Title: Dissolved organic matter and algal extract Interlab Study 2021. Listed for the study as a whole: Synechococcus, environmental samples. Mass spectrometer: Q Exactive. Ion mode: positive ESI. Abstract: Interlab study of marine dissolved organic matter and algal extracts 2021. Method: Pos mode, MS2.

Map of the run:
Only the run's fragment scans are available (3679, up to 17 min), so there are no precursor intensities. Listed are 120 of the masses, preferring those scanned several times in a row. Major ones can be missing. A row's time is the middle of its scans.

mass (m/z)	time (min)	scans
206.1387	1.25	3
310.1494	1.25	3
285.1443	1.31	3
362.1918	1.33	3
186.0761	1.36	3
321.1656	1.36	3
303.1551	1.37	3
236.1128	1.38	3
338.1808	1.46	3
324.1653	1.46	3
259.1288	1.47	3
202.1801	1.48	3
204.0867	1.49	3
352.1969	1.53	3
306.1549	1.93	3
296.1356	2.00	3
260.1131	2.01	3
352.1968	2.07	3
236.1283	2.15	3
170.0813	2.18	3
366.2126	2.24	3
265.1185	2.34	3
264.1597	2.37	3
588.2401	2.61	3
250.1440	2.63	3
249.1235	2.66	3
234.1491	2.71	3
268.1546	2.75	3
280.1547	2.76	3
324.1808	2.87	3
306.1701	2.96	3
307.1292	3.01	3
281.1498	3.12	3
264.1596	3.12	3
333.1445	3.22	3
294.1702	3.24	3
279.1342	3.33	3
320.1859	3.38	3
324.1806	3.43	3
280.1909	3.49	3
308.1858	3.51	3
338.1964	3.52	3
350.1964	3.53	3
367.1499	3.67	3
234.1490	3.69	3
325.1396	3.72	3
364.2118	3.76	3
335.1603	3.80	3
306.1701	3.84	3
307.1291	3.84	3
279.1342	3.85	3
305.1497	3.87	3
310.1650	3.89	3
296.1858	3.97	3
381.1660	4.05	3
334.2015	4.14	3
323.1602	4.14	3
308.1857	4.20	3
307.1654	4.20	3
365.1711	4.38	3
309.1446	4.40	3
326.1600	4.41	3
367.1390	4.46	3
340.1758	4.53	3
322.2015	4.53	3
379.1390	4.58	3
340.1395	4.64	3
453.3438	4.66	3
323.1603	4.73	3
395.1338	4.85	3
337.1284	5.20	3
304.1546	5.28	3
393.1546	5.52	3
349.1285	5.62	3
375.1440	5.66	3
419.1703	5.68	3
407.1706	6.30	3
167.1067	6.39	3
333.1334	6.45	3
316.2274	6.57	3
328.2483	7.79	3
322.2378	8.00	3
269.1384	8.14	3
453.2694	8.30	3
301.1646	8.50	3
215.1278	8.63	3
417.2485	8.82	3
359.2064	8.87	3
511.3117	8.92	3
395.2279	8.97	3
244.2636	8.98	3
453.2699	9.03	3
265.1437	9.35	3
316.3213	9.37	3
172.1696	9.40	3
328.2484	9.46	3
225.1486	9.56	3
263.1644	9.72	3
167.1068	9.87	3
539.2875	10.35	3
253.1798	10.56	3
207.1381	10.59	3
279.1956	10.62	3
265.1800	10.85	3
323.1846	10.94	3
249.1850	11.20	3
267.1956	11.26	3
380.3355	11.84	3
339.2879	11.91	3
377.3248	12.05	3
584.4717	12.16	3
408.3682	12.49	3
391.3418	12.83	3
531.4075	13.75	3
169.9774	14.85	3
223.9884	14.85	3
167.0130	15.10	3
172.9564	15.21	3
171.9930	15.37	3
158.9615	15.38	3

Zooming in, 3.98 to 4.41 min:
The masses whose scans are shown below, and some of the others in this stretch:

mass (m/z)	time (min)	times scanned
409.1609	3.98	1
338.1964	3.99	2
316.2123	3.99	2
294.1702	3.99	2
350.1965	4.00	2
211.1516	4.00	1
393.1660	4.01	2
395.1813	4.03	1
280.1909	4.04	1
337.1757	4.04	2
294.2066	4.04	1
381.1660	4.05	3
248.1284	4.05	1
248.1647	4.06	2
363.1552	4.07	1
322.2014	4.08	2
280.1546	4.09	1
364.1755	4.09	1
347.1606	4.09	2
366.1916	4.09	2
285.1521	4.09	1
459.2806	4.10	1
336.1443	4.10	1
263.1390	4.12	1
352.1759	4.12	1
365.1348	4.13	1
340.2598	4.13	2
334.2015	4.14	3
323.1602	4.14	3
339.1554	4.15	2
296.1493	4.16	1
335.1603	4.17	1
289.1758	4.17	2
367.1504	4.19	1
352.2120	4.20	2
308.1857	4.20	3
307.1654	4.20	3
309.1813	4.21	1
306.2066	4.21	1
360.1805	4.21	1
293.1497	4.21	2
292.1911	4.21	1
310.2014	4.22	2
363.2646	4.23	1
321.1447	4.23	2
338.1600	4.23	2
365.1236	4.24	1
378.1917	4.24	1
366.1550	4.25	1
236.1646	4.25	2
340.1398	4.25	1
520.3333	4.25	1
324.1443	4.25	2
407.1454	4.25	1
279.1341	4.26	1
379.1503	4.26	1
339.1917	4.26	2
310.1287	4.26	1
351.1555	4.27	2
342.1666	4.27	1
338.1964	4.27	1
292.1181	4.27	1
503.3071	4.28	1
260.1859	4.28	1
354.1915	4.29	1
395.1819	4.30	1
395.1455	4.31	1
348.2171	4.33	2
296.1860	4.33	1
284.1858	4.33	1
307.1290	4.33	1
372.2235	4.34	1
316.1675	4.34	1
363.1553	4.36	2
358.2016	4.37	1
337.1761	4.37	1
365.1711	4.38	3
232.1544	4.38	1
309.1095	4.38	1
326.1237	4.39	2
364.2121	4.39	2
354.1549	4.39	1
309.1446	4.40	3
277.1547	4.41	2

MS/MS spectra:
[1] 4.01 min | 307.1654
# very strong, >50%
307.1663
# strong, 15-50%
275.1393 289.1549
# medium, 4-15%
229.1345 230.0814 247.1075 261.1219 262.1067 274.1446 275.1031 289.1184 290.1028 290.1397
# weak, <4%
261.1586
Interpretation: Composition C16H23N2O4+; not identified further.
Assigned peaks: 229.1345 C14H17N2O+ | 230.0814 C13H12NO3+ | 247.1075 C13H15N2O3+ | 275.1393 C15H19N2O3+ | 289.1549 C16H21N2O3+ | 290.1397 C16H20NO4+ | 307.1663 C16H23N2O4+ precursor

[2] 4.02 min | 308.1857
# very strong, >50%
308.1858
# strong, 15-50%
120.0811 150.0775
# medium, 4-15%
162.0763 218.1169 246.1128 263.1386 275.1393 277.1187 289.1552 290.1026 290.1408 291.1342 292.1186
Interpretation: C17H26NO4+; most likely C17H25NO4 as [M+H]+. No structure assigned. A better scan would help confirm this.
Assigned peaks: 120.0811 C8H10N+ | 150.0775 C5H12NO4+ | 162.0763 C6H12NO4+ | 246.1128 C14H16NO3+ | 308.1858 C17H26NO4+ precursor

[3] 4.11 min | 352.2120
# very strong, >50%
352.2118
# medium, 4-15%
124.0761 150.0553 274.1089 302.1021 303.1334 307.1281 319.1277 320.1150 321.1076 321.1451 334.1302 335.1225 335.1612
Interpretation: Best ion formula, uncertain: C19H30NO5+. The call may need more than this one scan.

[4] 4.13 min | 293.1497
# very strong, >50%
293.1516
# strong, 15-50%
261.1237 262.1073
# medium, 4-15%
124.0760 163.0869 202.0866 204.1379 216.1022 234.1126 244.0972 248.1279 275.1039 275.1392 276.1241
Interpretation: Composition C15H21N2O4+; not identified further.
Assigned peaks: 124.0760 C7H10NO+ | 163.0869 C9H11N2O+ | 202.0866 C12H12NO2+ | 216.1022 C13H14NO2+ | 234.1126 C13H16NO3+ | 244.0972 C14H14NO3+ | 248.1279 C14H18NO3+ | 261.1237 C14H17N2O3+ | 262.1073 C14H16NO4+ | 275.1392 C15H19N2O3+ | 276.1241 C15H18NO4+ | 293.1516 C15H21N2O4+ precursor

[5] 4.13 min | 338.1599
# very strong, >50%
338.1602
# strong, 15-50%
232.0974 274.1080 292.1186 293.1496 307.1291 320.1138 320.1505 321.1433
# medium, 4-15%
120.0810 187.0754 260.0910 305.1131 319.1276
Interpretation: Best ion formula, uncertain: C17H24NO6+.
Assigned peaks: 120.0810 C8H10N+ | 187.0754 C12H11O2+ | 232.0974 C13H14NO3+ | 274.1080 C15H16NO4+ | 292.1186 C15H18NO5+ | 320.1505 C17H22NO5+ | 338.1602 C17H24NO6+ precursor

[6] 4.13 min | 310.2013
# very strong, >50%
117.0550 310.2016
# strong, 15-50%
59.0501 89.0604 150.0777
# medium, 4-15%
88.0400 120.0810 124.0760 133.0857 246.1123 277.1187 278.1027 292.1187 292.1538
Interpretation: C17H28NO4+; most likely C17H27NO4 as [M+H]+. No structure assigned.
Assigned peaks: 59.0501 C3H7O+ | 88.0400 C3H6NO2+ | 117.0550 C5H9O3+ | 120.0810 C8H10N+ | 124.0760 C7H10NO+ | 310.2016 C17H28NO4+ precursor

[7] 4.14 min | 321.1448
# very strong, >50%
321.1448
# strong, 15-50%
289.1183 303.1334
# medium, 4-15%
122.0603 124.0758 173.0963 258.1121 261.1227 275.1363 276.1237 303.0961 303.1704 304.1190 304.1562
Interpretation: Best ion formula, uncertain: C16H21N2O5+.
Assigned peaks: 122.0603 C7H8NO+ | 124.0758 C7H10NO+ | 173.0963 C12H13O+ | 276.1237 C15H18NO4+ | 289.1183 C15H17N2O4+ | 304.1190 C16H18NO5+ | 321.1448 C16H21N2O5+ precursor

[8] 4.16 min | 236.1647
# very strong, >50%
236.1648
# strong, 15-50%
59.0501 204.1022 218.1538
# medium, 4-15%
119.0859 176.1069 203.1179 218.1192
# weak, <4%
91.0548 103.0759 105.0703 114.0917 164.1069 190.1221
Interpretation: Composition C14H22NO2+; not identified further.
Assigned peaks: 59.0501 C3H7O+ | 91.0548 C7H7+ | 103.0759 C5H11O2+ | 105.0703 C8H9+ | 114.0917 C6H12NO+ | 119.0859 C9H11+ | 164.1069 C10H14NO+ | 176.1069 C11H14NO+ | 218.1538 C14H20NO+ | 236.1648 C14H22NO2+ precursor

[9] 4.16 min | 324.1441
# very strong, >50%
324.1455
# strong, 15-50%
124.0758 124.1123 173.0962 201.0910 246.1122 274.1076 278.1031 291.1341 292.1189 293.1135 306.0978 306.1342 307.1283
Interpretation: Best ion formula, uncertain: C16H22NO6+.
Assigned peaks: 124.0758 C7H10NO+ | 124.1123 C8H14N+ | 173.0962 C12H13O+ | 201.0910 C13H13O2+ | 274.1076 C15H16NO4+ | 278.1031 C14H16NO5+ | 292.1189 C15H18NO5+ | 306.1342 C16H20NO5+ | 324.1455 C16H22NO6+ precursor

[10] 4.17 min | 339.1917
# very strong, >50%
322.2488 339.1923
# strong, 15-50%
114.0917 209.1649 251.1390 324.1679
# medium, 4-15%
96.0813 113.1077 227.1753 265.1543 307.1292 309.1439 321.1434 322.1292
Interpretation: Fragments with one fitting formula: 114.0917 C6H12NO+, 113.1077 C6H13N2+, 96.0813 C6H10N+. Formula: undetermined. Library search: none.

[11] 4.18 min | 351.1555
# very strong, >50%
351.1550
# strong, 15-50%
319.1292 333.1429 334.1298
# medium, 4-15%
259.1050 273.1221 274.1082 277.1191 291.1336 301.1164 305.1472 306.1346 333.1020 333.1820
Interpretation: Composition C17H23N2O6+; not identified further.
Assigned peaks: 259.1050 C11H17NO6+• | 273.1221 C12H19NO6+• | 274.1082 C15H16NO4+ | 277.1191 C14H17N2O4+ | 306.1346 C16H20NO5+ | 319.1292 C16H19N2O5+ | 334.1298 C17H20NO6+ | 351.1550 C17H23N2O6+ precursor

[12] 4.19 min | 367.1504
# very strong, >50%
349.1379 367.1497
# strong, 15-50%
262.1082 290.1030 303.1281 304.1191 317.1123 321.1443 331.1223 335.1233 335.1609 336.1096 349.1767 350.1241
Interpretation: Best ion formula, uncertain: C17H23N2O7+. A better scan would help confirm this.
Assigned peaks: 262.1082 C14H16NO4+ | 290.1030 C15H16NO5+ | 304.1191 C16H18NO5+ | 321.1443 C16H21N2O5+ | 336.1096 C16H18NO7+ | 350.1241 C17H20NO7+ | 367.1497 C17H23N2O7+ precursor

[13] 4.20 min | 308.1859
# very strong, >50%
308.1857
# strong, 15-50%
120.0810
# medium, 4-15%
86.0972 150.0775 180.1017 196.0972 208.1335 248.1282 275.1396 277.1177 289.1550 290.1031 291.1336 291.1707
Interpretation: C17H26NO4+; most likely C17H25NO4 as [M+H]+. No structure assigned.
Assigned peaks: 86.0972 C5H12N+ | 120.0810 C8H10N+ | 150.0775 C5H12NO4+ | 180.1017 C10H14NO2+ | 196.0972 C10H14NO3+ | 208.1335 C12H18NO2+ | 248.1282 C14H18NO3+ | 308.1857 C17H26NO4+ precursor

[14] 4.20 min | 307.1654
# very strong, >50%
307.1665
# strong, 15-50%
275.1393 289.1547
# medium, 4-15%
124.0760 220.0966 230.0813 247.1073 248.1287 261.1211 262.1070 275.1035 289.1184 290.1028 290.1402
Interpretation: Composition C16H23N2O4+; not identified further.
Assigned peaks: 124.0760 C7H10NO+ | 220.0966 C12H14NO3+ | 230.0813 C13H12NO3+ | 248.1287 C14H18NO3+ | 275.1393 C15H19N2O3+ | 289.1547 C16H21N2O3+ | 290.1402 C16H20NO4+ | 307.1665 C16H23N2O4+ precursor

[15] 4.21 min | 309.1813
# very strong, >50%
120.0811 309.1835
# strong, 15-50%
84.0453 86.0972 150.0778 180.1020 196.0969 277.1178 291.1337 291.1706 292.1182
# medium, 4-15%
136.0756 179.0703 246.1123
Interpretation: C16H25N2O4+; most likely C16H24N2O4 as [M+H]+. No structure assigned.
Assigned peaks: 84.0453 C4H6NO+ | 86.0972 C5H12N+ | 120.0811 C8H10N+ | 136.0756 C8H10NO+ | 179.0703 C10H11O3+ | 180.1020 C10H14NO2+ | 196.0969 C10H14NO3+ | 246.1123 C14H16NO3+ | 291.1706 C16H23N2O3+ | 309.1835 C16H25N2O4+ precursor

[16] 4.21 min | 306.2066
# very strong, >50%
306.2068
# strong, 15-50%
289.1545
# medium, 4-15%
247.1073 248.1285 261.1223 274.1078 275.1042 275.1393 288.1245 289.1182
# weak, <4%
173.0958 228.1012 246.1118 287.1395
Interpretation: Best ion formula, uncertain: C18H28NO3+. Another ion of the same compound would help confirm this.

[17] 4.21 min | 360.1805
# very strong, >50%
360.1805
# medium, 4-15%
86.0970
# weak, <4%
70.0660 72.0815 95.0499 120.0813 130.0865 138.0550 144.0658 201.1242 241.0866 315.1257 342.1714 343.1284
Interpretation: Best ion formula, uncertain: C20H26NO5+.
Assigned peaks: 70.0660 C4H8N+ | 72.0815 C4H10N+ | 86.0970 C5H12N+ | 95.0499 C6H7O+ | 120.0813 C8H10N+ | 130.0865 C6H12NO2+ | 138.0550 C7H8NO2+ | 144.0658 C6H10NO3+ | 241.0866 C15H13O3+ | 342.1714 C20H24NO4+ | 360.1805 C20H26NO5+ precursor

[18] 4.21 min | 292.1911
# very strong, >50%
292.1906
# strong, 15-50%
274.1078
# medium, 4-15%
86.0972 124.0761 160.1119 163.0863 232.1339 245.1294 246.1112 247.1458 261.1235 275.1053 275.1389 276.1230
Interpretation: Best ion formula, uncertain: C17H26NO3+. Another ion of the same compound would help confirm this.

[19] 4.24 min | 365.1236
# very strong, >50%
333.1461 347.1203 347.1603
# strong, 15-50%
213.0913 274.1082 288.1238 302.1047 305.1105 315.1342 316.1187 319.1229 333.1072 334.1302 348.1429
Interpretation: Formula: undetermined. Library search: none.

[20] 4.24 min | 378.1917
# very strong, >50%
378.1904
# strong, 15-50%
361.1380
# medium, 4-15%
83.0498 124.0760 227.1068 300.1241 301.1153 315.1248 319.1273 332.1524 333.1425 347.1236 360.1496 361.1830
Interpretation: Composition C20H28NO6+; not identified further. A better scan would help confirm this.
Assigned peaks: 83.0498 C5H7O+ | 227.1068 C15H15O2+ | 300.1241 C17H18NO4+ | 315.1248 C18H19O5+ | 378.1904 C20H28NO6+ precursor

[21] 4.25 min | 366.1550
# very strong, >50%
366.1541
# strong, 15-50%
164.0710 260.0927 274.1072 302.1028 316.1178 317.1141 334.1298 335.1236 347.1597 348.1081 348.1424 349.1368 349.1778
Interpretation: Best ion formula, uncertain: C18H24NO7+.
Assigned peaks: 164.0710 C9H10NO2+ | 260.0927 C14H14NO4+ | 274.1072 C15H16NO4+ | 302.1028 C16H16NO5+ | 316.1178 C17H18NO5+ | 334.1298 C17H20NO6+ | 366.1541 C18H24NO7+ precursor

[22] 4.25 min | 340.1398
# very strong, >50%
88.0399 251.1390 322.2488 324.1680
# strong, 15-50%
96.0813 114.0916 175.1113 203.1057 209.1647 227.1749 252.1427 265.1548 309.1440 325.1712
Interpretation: Best ion formula, uncertain: C16H22NO7+. A better scan would help confirm this.

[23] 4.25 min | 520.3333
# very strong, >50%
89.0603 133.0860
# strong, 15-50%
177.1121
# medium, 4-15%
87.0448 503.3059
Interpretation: Putatively undecaethylene glycol (C22H46O12, [M+NH4]+): OCCOCCOCCOCCOCCOCCOCCOCCOCCOCCOCCO.
Assigned peaks: 87.0448 C4H7O2+ | 89.0603 C4H9O2+ | 177.1121 C8H17O4+ | 503.3059 C22H47O12+

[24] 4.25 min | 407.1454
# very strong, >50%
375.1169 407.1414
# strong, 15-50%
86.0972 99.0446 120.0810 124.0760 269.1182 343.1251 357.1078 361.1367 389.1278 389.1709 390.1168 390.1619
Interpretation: Fragments with one fitting formula: 124.0760 C7H10NO+, 120.0810 C8H10N+, 99.0446 C5H7O2+, 86.0972 C5H12N+. Formula: undetermined. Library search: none.

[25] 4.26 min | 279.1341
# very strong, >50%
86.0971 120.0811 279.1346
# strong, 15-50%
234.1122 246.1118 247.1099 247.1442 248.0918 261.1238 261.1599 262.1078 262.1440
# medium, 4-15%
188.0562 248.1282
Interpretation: Best ion formula, uncertain: C14H19N2O4+.
Assigned peaks: 86.0971 C5H12N+ | 120.0811 C8H10N+ | 234.1122 C13H16NO3+ | 248.0918 C13H14NO4+ | 261.1238 C14H17N2O3+ | 262.1078 C14H16NO4+ | 279.1346 C14H19N2O4+ precursor

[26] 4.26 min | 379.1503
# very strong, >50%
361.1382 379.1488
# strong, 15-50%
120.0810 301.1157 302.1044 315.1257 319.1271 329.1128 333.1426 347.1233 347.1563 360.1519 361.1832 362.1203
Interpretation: Fragments with one fitting formula: 120.0810 C8H10N+. Formula: undetermined. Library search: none.

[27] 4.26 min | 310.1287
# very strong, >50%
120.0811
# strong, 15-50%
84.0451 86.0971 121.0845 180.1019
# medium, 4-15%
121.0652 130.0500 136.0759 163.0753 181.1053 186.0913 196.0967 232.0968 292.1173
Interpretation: C15H20NO6+; most likely C15H19NO6 as [M+H]+. No structure assigned. Likely class: Carboxylic acids and derivatives.
Assigned peaks: 84.0451 C4H6NO+ | 86.0971 C5H12N+ | 120.0811 C8H10N+ | 121.0652 C8H9O+ | 130.0500 C5H8NO3+ | 136.0759 C8H10NO+ | 163.0753 C10H11O2+ | 180.1019 C10H14NO2+ | 186.0913 C12H12NO+ | 196.0967 C10H14NO3+ | 232.0968 C13H14NO3+

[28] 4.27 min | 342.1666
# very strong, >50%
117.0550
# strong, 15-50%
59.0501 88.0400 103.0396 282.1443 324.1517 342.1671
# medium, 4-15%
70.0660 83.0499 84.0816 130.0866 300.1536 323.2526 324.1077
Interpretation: Best ion formula, uncertain: C15H24N3O6+.
Assigned peaks: 59.0501 C3H7O+ | 70.0660 C4H8N+ | 83.0499 C5H7O+ | 84.0816 C5H10N+ | 88.0400 C3H6NO2+ | 103.0396 C4H7O3+ | 117.0550 C5H9O3+ | 130.0866 C6H12NO2+ | 342.1671 C15H24N3O6+ precursor

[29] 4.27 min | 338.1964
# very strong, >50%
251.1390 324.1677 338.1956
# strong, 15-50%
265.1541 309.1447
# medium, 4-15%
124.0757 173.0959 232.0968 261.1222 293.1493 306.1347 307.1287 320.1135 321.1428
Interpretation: Best ion formula, uncertain: C18H28NO5+. Another ion of the same compound would help confirm this. Some main peaks are unassigned, so the spectrum may be mixed.

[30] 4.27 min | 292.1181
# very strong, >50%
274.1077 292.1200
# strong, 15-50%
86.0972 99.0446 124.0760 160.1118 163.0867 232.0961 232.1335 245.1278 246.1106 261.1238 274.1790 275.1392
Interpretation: Best ion formula, uncertain: C15H18NO5+.
Assigned peaks: 86.0972 C5H12N+ | 99.0446 C5H7O2+ | 124.0760 C7H10NO+ | 160.1118 C11H14N+ | 274.1077 C15H16NO4+ | 292.1200 C15H18NO5+ precursor

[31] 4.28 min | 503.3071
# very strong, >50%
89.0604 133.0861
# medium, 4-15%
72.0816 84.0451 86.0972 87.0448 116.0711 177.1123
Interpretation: Elutes with scan 23, and together they fit one molecule, C22H46O12, as [M+NH4]+ there and [M+H]+ here. Without that clue: Fragments with one fitting formula: 89.0604 C4H9O2+, 87.0448 C4H7O2+, 86.0972 C5H12N+, 84.0451 C4H6NO+, 72.0816 C4H10N+. Formula: undetermined. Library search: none.

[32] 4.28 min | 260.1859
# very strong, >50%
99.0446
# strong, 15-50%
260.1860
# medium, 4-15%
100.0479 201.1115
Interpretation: Composition C13H26NO4+; not identified further.
Chance of each structure for C13H26NO4 [M]+: [4-carboxy-3-(3-methylbutanoyloxy)butyl]-trimethylazanium, CC(C)CC(=O)OC(CC[N+](C)(C)C)CC(=O)O (0.08) | (4-carboxy-3-pentanoyloxybutyl)-trimethylazanium, CCCCC(=O)OC(CC[N+](C)(C)C)CC(=O)O (0.05) | none of these (0.87)
Assigned peaks: 99.0446 C5H7O2+ | 260.1860 C13H26NO4+ precursor

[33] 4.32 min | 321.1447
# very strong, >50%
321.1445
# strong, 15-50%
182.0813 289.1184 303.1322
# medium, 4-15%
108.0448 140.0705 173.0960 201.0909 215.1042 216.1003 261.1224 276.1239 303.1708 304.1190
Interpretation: Composition C16H21N2O5+; not identified further. A better scan would help confirm this.
Assigned peaks: 108.0448 C6H6NO+ | 140.0705 C7H10NO2+ | 173.0960 C12H13O+ | 182.0813 C9H12NO3+ | 201.0909 C13H13O2+ | 215.1042 C9H15N2O4+ | 276.1239 C15H18NO4+ | 289.1184 C15H17N2O4+ | 304.1190 C16H18NO5+ | 321.1445 C16H21N2O5+ precursor

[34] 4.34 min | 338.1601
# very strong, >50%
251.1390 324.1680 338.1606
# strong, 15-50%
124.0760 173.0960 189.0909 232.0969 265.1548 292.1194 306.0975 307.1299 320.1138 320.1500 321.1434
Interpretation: Best ion formula, uncertain: C17H24NO6+.

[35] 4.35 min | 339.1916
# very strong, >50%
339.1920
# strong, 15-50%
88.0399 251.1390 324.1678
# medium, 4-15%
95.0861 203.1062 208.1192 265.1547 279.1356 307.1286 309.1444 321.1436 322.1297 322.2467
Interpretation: Fragments with one fitting formula: 95.0861 C7H11+, 88.0399 C3H6NO2+. Formula candidates: C17H27N2O5+, score 0.33. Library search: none.

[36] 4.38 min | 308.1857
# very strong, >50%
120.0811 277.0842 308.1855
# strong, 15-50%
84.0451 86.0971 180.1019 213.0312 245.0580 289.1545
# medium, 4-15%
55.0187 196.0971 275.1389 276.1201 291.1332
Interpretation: C17H26NO4+; most likely C17H25NO4 as [M+H]+. No structure assigned.
Assigned peaks: 55.0187 C3H3O+ | 84.0451 C4H6NO+ | 86.0971 C5H12N+ | 120.0811 C8H10N+ | 180.1019 C10H14NO2+ | 196.0971 C10H14NO3+ | 308.1855 C17H26NO4+ precursor

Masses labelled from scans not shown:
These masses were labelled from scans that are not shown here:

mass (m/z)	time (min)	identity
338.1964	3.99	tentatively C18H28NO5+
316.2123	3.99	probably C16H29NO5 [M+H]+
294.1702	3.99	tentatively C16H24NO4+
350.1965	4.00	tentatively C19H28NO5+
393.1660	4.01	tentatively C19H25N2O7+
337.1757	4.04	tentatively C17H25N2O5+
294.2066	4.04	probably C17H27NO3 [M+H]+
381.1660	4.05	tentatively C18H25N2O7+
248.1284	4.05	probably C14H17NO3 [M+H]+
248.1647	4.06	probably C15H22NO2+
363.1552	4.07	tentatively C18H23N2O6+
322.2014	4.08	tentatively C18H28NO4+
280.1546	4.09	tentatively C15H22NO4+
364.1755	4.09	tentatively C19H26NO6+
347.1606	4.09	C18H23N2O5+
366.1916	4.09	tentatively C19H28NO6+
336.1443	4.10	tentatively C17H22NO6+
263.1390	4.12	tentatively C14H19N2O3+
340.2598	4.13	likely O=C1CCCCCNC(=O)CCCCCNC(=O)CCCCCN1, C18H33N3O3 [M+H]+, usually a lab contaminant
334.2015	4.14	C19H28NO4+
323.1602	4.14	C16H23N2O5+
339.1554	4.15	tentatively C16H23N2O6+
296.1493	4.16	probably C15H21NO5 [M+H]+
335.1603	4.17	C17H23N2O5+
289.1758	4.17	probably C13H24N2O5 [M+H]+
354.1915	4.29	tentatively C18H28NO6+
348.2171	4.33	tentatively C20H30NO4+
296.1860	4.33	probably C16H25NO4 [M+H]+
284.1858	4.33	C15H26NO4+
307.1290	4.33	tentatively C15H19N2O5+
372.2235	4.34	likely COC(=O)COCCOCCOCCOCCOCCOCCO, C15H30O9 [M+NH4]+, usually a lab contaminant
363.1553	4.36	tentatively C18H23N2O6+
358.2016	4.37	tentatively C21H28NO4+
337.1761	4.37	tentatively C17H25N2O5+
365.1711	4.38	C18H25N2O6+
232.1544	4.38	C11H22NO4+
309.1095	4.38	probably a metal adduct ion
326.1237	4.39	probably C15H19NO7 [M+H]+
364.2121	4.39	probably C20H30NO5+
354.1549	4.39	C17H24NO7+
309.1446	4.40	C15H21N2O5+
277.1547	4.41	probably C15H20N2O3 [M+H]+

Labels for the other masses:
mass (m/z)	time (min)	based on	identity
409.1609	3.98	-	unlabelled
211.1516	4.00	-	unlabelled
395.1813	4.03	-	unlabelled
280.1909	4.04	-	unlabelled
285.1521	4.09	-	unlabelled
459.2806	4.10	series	likely an ethoxylated polymer, in a series with steps of C2H4O
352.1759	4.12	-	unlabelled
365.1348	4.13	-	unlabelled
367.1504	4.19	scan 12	tentatively C17H23N2O7+
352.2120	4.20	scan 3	tentatively C19H30NO5+
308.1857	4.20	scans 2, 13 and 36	probably C17H25NO4 [M+H]+
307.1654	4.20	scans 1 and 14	C16H23N2O4+
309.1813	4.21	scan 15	probably C16H24N2O4 [M+H]+
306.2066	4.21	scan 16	tentatively C18H28NO3+
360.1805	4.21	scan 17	tentatively C20H26NO5+
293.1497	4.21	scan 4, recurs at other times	C15H21N2O4+ (perhaps background, or a peak's tail)
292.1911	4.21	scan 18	tentatively C17H26NO3+
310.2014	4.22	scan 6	probably C17H27NO4 [M+H]+
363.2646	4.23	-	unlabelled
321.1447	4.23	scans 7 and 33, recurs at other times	tentatively C16H21N2O5+ (perhaps background, or a peak's tail)
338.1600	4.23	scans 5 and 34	tentatively C17H24NO6+
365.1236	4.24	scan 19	unlabelled
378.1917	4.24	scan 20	probably C20H28NO6+
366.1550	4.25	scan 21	tentatively C18H24NO7+
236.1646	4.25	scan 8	C14H22NO2+
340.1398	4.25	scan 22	tentatively C16H22NO7+
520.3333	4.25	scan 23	putatively undecaethylene glycol, C22H46O12 [M+NH4]+, usually a lab contaminant
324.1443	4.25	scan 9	tentatively C16H22NO6+
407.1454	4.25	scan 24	unlabelled
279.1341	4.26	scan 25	tentatively C14H19N2O4+
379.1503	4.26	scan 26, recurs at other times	unlabelled (perhaps background, or a peak's tail)
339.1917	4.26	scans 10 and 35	unlabelled
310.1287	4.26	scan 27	probably C15H19NO6 [M+H]+
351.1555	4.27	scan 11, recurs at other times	C17H23N2O6+ (perhaps background, or a peak's tail)
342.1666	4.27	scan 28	tentatively C15H24N3O6+
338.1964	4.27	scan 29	tentatively C18H28NO5+ (the spectrum may be mixed)
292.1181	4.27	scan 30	tentatively C15H18NO5+
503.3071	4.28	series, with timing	probably [M+H]+ of the molecule that gives 520.3333 (putatively undecaethylene glycol), usually a lab contaminant
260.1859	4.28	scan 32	C13H26NO4+
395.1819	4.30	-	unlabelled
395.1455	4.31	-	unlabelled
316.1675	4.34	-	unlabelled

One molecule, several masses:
- At 4.25 min, 2 masses probably come from one molecule, putatively undecaethylene glycol (C22H46O12), usually a lab contaminant: 520.3333 [M+NH4]+ and 503.3071 [M+H]+.